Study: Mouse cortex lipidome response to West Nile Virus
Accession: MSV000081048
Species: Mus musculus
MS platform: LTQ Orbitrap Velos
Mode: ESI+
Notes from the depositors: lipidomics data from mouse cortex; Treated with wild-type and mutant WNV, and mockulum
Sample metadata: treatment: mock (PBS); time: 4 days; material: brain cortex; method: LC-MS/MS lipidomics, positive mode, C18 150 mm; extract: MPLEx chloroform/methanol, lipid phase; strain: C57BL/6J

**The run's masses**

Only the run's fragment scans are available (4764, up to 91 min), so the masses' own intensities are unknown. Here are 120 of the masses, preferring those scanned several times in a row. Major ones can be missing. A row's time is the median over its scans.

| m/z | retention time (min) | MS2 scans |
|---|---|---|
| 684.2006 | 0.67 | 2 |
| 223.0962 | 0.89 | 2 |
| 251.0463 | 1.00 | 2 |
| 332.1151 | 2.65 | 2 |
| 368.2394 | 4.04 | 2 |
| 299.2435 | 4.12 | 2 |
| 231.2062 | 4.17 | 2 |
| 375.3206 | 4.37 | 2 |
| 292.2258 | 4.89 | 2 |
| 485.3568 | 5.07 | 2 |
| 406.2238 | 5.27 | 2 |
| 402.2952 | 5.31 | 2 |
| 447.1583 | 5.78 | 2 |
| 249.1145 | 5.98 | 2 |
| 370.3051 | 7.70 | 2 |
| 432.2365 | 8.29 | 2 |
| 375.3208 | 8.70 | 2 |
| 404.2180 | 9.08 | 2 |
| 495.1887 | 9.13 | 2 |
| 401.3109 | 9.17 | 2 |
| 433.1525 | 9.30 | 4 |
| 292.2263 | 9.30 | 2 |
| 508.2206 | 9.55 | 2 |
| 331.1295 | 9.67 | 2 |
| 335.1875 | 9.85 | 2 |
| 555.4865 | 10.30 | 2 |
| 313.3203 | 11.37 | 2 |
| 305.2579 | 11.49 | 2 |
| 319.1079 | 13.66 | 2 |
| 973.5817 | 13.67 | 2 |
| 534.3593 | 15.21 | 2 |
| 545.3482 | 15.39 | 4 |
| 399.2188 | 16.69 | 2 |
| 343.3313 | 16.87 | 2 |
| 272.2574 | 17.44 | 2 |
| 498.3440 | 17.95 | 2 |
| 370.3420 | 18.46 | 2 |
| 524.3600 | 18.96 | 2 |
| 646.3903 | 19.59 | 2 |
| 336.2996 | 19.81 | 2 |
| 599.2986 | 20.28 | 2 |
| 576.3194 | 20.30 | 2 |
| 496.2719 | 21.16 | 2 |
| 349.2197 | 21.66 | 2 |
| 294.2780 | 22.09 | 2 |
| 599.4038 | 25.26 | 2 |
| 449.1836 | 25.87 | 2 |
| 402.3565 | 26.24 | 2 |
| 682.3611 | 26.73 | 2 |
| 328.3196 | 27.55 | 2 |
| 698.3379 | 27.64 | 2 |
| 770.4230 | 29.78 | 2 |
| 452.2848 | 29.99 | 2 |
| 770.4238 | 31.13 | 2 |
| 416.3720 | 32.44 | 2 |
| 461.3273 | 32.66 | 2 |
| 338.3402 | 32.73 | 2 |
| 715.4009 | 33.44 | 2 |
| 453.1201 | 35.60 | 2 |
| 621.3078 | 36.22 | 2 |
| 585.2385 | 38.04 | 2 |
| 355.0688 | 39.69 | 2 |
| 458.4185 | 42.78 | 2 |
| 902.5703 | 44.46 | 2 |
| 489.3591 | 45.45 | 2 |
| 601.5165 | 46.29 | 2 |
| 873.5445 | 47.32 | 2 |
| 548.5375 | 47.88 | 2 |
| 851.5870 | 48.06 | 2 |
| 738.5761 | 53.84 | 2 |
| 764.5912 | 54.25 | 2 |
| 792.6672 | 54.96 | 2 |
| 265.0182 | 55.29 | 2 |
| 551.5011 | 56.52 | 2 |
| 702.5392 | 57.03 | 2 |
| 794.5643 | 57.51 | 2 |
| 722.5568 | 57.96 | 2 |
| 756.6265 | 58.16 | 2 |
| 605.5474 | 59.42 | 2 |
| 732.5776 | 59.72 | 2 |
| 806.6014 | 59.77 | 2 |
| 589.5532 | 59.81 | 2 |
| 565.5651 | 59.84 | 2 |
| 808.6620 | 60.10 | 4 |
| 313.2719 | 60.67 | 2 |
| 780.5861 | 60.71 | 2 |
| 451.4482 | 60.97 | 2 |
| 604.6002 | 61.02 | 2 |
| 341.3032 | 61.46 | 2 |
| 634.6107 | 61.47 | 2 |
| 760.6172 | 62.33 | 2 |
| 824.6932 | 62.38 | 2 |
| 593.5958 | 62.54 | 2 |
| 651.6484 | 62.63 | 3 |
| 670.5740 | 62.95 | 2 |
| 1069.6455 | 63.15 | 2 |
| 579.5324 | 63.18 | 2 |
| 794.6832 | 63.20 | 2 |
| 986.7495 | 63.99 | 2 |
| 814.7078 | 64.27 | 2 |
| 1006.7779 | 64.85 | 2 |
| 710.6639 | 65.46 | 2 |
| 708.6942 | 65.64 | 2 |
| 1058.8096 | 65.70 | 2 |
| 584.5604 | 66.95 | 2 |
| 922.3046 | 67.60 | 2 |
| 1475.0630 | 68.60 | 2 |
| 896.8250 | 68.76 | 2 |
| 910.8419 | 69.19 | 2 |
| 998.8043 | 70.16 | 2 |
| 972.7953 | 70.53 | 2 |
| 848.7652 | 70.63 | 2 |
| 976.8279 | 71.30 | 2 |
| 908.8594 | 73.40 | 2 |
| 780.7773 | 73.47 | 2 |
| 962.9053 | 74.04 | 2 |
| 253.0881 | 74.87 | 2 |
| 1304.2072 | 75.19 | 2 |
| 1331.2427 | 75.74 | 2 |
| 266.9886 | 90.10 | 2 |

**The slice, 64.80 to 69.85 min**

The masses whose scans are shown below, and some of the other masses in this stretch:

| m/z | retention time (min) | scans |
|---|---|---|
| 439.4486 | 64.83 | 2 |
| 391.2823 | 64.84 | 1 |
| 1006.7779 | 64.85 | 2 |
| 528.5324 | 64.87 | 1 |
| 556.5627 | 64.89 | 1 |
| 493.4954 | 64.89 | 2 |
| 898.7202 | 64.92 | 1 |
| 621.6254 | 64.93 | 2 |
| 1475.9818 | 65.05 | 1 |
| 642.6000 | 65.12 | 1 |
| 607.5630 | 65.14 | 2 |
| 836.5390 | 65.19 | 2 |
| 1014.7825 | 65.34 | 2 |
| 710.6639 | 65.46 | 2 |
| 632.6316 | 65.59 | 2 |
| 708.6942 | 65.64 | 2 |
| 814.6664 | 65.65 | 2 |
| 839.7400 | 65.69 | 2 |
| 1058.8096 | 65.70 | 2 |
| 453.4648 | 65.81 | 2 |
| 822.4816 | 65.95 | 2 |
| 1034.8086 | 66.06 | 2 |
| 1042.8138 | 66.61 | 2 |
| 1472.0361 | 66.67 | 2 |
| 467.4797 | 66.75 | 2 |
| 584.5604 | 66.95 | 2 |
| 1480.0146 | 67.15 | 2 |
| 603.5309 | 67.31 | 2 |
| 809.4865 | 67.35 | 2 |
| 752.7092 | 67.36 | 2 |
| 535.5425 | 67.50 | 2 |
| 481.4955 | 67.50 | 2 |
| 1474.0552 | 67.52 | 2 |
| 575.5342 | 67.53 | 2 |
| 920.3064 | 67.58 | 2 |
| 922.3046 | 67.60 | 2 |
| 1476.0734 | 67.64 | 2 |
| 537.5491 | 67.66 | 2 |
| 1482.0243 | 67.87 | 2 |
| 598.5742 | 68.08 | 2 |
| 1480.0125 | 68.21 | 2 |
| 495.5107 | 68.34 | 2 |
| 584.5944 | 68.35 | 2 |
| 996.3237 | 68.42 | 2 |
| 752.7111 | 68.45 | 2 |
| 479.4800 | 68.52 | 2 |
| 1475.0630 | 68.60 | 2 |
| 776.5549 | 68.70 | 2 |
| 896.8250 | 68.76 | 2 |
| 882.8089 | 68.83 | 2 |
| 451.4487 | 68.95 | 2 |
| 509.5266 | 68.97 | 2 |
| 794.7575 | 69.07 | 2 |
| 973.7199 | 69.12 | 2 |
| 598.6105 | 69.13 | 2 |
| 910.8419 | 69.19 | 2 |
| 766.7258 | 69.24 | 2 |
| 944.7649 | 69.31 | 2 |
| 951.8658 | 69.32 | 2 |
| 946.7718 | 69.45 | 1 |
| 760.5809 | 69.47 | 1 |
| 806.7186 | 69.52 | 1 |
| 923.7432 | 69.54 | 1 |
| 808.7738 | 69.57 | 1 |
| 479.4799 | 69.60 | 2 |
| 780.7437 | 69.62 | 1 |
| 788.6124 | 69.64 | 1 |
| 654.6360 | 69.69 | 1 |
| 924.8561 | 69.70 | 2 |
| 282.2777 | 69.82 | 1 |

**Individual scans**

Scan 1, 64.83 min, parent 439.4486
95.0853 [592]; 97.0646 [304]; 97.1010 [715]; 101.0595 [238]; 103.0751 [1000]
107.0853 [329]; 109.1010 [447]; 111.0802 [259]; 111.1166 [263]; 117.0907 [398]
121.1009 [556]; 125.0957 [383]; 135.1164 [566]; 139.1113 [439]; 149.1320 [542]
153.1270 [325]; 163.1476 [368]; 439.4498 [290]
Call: C29H59O2+; most likely C29H58O2 as [M+H]+. No structure assigned. Class: Fatty Acyls.
Structure candidates for C29H58O2 [M+H]+, most likely first:
Methyl octacosanoate, CCCCCCCCCCCCCCCCCCCCCCCCCCCC(=O)OC 0.24
ethyl heptacosanoate, CCCCCCCCCCCCCCCCCCCCCCCCCCC(=O)OCC 0.04
pentyl tetracosanoate, CCCCCCCCCCCCCCCCCCCCCCCC(=O)OCCCCC 0.04
other 0.68
Annotated peaks:
95.0853: C7H11+
97.0646: C6H9O+
97.1010: C7H13+
101.0595: C5H9O2+
103.0751: C5H11O2+
107.0853: C8H11+
109.1010: C8H13+
111.0802: C7H11O+
111.1166: C8H15+
117.0907: C6H13O2+
121.1009: C9H13+
125.0957: C8H13O+
135.1164: C10H15+
139.1113: C9H15O+
149.1320: C11H17+
153.1270: C10H17O+
163.1476: C12H19+
439.4498: C29H59O2+ precursor

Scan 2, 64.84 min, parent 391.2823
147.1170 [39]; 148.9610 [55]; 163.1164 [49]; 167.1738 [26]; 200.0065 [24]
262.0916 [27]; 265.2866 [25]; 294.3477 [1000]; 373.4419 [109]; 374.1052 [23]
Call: Ion formula probably C24H39O4+. A better scan would help confirm this. Some main peaks are unassigned, so the spectrum may be mixed.

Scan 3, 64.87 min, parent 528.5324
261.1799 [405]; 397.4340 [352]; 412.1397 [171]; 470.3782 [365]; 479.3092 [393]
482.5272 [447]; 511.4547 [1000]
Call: Ion formula probably C33H70NO3+. A better scan would help confirm this.

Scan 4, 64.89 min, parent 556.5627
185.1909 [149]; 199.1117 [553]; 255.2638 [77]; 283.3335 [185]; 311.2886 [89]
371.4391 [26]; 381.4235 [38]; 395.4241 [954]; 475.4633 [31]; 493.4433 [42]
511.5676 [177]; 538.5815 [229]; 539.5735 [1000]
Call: Ion formula probably C35H74NO3+. A better scan would help confirm this.

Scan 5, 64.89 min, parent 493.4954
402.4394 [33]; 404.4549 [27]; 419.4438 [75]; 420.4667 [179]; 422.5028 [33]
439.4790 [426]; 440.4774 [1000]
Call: Ion formula probably C33H65O2+. This ion alone may not settle the call. Some main peaks are unassigned, so the spectrum may be mixed.

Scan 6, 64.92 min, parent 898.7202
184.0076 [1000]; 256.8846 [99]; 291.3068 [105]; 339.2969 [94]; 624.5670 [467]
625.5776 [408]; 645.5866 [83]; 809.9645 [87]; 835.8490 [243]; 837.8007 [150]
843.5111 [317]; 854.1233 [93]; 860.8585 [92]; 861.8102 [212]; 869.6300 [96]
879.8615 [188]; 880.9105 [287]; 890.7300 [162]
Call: Ion formula probably C52H101NO8P+. A better scan would help confirm this.

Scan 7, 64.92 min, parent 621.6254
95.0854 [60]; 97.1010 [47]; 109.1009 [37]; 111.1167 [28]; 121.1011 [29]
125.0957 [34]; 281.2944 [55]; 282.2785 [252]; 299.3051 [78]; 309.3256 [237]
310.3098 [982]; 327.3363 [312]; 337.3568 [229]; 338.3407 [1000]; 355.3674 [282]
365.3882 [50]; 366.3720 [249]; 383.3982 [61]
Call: C40H81N2O2+; most likely C40H80N2O2 as [M+H]+. No structure assigned.
Structure candidates for C40H80N2O2 [M+H]+, most likely first:
CCCCCCCCCCCCCCCCCCCC(=O)NCCNC(=O)CCCCCCCCCCCCCCCCC (in silico) 0.21
other 0.79
Annotated peaks:
95.0854: C7H11+
97.1010: C7H13+
281.2944: C18H37N2+
282.2785: C18H36NO+
299.3051: C18H39N2O+
309.3256: C20H41N2+
310.3098: C20H40NO+
327.3363: C20H43N2O+
337.3568: C22H45N2+
338.3407: C22H44NO+
355.3674: C22H47N2O+
365.3882: C24H49N2+
366.3720: C24H48NO+
383.3982: C24H51N2O+

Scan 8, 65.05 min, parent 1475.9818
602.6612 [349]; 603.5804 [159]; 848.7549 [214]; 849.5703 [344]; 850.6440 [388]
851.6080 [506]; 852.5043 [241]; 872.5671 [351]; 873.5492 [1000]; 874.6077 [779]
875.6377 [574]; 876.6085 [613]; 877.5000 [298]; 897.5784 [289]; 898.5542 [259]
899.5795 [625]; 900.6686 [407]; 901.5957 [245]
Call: Ion formula probably C81H144NaO17P2+. The selected precursor is its M+2 isotope peak.

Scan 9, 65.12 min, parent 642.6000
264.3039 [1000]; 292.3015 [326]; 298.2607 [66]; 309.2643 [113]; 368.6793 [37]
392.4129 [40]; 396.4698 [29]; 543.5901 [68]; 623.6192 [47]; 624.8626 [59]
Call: Ion formula probably C39H80NO5+.

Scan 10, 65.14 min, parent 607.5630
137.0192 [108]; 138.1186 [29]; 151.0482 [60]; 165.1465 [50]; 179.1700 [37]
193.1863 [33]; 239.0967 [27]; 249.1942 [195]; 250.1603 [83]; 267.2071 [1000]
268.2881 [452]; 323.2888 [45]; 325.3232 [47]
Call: Composition C39H75O4+; not identified further. A better scan would help confirm this.

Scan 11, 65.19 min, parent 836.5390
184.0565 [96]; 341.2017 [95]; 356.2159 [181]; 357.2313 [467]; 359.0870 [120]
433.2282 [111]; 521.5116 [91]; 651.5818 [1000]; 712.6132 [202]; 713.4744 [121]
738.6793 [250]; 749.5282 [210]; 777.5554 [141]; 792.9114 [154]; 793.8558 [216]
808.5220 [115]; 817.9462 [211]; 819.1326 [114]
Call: Composition C46H79NO10P+; not identified further. A better scan would help confirm this.

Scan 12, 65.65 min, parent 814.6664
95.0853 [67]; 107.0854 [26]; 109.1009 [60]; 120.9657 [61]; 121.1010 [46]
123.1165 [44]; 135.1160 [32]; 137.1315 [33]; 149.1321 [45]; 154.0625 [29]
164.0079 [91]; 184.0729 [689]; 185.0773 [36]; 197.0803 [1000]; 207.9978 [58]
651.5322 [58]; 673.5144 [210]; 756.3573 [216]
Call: The ion is best explained as C47H93NO7P+.
Annotated peaks:
95.0853: C7H11+
109.1009: C8H13+
121.1010: C9H13+
123.1165: C9H15+
149.1321: C11H17+
184.0729: C5H15NO4P+
197.0803: C10H13O4+
651.5322: C36H76O7P+
673.5144: C38H74O7P+

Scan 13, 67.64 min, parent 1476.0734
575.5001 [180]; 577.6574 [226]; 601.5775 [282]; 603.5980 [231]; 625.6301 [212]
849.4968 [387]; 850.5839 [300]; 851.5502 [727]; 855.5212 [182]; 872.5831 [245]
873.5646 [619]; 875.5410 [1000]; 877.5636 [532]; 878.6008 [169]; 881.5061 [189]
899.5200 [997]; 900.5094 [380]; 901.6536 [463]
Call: Ion formula probably C81H154NO17P2+. The selected precursor is its M+1 isotope peak.

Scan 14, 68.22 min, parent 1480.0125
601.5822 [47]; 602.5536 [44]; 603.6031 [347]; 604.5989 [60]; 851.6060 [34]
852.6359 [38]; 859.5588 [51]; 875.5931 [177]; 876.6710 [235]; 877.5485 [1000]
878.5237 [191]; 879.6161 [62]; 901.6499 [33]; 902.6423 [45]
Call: Ion formula probably C81H150NaO17P2+. A better scan would help confirm this. Some main peaks are unassigned, so the spectrum may be mixed.

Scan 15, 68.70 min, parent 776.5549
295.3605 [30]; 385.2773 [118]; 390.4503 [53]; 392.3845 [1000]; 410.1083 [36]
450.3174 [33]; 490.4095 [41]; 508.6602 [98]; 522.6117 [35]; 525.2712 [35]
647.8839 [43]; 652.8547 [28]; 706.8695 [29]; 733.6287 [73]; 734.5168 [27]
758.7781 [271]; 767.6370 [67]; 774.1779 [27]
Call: Ion formula probably C45H79NO7P+. Some main peaks are unassigned, so the spectrum may be mixed.

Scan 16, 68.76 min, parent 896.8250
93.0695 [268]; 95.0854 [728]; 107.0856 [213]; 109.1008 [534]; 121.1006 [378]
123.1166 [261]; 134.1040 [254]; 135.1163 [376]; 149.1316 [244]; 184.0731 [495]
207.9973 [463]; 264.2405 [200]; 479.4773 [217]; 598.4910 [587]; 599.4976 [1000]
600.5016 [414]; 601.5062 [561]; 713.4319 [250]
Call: Fragments with one fitting formula: 149.1316 C11H17+, 135.1163 C10H15+, 123.1166 C9H15+, 121.1006 C9H13+, 109.1008 C8H13+, 107.0856 C8H11+, 95.0854 C7H11+, 93.0695 C7H9+. Formula: undetermined. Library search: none.

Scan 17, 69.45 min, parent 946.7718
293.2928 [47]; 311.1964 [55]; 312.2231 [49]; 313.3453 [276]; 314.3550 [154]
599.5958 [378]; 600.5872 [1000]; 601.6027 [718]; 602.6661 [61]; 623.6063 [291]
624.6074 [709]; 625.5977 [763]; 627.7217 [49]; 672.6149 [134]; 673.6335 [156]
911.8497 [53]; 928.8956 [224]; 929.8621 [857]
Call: Ion formula probably C61H102NO6+. The selected precursor is its M+2 isotope peak.

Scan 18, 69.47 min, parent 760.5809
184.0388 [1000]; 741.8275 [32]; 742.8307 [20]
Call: Probably PC 34:1, C42H82NO8P, as [M+H]+.
Annotated peaks:
184.0388: C11H6NO2+

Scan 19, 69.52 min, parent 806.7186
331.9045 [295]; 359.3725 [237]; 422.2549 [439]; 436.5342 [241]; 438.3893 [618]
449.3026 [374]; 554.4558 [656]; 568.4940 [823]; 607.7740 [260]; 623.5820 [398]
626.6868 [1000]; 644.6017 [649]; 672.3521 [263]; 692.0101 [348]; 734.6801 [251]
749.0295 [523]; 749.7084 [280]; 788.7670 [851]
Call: Ion formula probably C50H96NO6+.

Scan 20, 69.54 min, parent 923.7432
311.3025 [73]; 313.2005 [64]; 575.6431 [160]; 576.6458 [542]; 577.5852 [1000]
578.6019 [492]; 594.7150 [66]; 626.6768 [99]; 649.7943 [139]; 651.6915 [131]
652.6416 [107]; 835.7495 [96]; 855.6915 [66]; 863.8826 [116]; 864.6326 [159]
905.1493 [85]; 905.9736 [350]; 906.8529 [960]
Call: Ion formula probably C57H104KO6+.

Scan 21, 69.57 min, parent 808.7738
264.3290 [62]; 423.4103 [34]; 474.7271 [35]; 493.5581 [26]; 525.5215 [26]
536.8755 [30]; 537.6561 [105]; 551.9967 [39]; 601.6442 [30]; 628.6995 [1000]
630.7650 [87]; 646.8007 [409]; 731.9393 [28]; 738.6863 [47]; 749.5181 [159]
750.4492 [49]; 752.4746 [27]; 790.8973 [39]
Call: Ion formula probably C51H102NO5+. A better scan would help confirm this.

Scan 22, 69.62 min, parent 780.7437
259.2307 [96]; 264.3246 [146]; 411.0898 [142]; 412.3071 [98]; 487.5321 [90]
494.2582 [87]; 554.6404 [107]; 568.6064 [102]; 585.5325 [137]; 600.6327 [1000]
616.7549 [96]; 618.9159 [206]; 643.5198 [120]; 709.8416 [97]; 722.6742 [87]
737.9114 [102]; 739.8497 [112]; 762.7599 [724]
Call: Ion formula probably C49H98NO5+. A better scan would help confirm this.

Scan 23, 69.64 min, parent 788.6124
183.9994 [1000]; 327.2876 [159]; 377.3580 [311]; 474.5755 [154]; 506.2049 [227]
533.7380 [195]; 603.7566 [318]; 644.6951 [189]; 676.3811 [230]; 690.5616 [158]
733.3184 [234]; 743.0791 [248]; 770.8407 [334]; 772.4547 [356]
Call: Ion formula probably C44H87NO8P+.

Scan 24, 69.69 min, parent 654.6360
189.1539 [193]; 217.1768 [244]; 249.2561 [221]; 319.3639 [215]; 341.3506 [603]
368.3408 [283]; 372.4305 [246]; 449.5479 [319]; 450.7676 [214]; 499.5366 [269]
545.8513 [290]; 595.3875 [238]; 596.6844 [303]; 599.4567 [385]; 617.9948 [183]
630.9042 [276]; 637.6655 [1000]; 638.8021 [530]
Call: Ion formula probably C41H84NO4+. A better scan would help confirm this.

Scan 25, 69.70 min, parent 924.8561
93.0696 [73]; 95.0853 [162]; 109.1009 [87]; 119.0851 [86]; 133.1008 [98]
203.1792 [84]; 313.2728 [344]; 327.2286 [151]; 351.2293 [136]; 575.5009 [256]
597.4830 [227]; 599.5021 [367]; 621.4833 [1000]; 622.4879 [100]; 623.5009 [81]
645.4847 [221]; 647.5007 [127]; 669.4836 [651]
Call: Fragments with one fitting formula: 133.1008 C10H13+, 119.0851 C9H11+, 109.1009 C8H13+, 95.0853 C7H11+, 93.0696 C7H9+. Formula: undetermined. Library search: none.

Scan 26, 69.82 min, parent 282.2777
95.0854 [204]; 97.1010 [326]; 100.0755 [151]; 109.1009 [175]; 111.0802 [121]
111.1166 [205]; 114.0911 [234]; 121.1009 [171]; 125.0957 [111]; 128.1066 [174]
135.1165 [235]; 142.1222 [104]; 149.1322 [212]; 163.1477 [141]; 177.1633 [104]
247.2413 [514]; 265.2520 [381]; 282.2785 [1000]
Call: A weak lead: FA 18:1 amide, C18H35NO, [M+H]+.
Annotated peaks:
95.0854: C7H11+
97.1010: C7H13+
100.0755: C5H10NO+
109.1009: C8H13+
111.0802: C7H11O+
111.1166: C8H15+
114.0911: C6H12NO+
121.1009: C9H13+
125.0957: C8H13O+
128.1066: C7H14NO+
135.1165: C10H15+
142.1222: C8H16NO+
149.1322: C11H17+
247.2413: C18H31+ loss of H2O + NH3
265.2520: C18H33O+ loss of NH3
282.2785: C18H36NO+ precursor

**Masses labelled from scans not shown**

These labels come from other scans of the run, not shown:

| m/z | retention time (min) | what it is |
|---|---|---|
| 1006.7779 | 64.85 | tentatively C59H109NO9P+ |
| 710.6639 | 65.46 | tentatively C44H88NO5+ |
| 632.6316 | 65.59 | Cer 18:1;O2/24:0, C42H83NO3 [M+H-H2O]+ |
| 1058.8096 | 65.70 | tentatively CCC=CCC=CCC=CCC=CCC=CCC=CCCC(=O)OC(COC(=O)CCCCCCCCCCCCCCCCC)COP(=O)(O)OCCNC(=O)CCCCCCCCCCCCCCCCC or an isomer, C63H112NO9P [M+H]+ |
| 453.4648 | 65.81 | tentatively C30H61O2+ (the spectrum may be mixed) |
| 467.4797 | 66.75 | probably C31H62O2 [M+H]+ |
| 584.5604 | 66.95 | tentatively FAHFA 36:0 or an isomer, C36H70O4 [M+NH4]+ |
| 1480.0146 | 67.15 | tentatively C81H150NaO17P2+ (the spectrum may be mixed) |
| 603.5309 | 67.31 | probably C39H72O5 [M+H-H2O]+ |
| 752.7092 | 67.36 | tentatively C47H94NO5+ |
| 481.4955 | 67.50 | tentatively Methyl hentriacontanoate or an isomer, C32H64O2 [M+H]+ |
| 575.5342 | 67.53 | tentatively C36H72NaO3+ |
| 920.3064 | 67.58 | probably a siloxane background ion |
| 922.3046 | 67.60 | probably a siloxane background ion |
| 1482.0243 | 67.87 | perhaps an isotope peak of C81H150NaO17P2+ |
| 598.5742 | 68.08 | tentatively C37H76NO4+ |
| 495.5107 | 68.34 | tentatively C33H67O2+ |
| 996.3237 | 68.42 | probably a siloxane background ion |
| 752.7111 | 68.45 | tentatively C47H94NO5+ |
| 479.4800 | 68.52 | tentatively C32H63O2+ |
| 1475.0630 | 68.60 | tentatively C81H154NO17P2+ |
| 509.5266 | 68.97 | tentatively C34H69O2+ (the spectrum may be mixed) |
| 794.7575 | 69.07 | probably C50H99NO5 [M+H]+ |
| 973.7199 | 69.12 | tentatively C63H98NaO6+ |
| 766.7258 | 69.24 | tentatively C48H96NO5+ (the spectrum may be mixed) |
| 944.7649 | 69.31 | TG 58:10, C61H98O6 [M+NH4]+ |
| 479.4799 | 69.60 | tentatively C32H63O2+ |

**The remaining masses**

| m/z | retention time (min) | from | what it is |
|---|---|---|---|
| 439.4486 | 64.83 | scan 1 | probably C29H58O2 [M+H]+ |
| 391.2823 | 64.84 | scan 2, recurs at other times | tentatively C24H39O4+ (the spectrum may be mixed) (perhaps background, or a peak's tail) |
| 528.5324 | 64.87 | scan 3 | tentatively C33H70NO3+ |
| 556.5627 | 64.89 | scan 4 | tentatively C35H74NO3+ |
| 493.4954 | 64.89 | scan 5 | tentatively C33H65O2+ (the spectrum may be mixed) |
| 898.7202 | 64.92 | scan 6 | tentatively C52H101NO8P+ |
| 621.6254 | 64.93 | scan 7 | probably C40H80N2O2 [M+H]+ |
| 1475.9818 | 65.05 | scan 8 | perhaps an isotope peak of C81H144NaO17P2+ |
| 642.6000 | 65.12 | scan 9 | tentatively C39H80NO5+ |
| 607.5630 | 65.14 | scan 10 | probably C39H75O4+ |
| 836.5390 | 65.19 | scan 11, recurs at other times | probably C46H79NO10P+ (perhaps background, or a peak's tail) |
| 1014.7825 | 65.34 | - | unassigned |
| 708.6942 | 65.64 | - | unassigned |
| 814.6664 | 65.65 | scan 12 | C47H93NO7P+ |
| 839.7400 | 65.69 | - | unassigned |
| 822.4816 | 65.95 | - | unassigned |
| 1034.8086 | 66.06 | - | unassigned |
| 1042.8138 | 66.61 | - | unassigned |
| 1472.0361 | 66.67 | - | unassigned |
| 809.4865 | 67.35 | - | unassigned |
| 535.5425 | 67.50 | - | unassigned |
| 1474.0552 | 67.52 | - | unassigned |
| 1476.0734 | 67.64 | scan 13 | perhaps an isotope peak of C81H154NO17P2+ |
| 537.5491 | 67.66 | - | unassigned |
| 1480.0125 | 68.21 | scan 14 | tentatively C81H150NaO17P2+ (the spectrum may be mixed) |
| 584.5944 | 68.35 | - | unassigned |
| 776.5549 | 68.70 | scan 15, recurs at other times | tentatively C45H79NO7P+ (the spectrum may be mixed) (perhaps background, or a peak's tail) |
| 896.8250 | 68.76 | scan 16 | unassigned |
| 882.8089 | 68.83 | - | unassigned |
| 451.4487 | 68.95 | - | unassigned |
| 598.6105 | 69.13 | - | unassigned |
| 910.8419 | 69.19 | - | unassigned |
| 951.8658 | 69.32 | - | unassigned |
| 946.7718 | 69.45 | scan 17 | perhaps an isotope peak of C61H102NO6+ |
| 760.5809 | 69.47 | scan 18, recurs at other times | likely PC 34:1, C42H82NO8P [M+H]+ (perhaps background, or a peak's tail) |
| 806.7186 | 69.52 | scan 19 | tentatively C50H96NO6+ |
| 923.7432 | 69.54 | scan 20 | tentatively C57H104KO6+ |
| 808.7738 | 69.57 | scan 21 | tentatively C51H102NO5+ |
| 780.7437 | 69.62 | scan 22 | tentatively C49H98NO5+ |
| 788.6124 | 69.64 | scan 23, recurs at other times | tentatively C44H87NO8P+ (perhaps background, or a peak's tail) |
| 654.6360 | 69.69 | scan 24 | tentatively C41H84NO4+ |
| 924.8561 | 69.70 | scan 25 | unassigned |
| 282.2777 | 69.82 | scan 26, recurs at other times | tentatively FA 18:1 amide, C18H35NO [M+H]+, usually a lab contaminant (perhaps background, or a peak's tail) |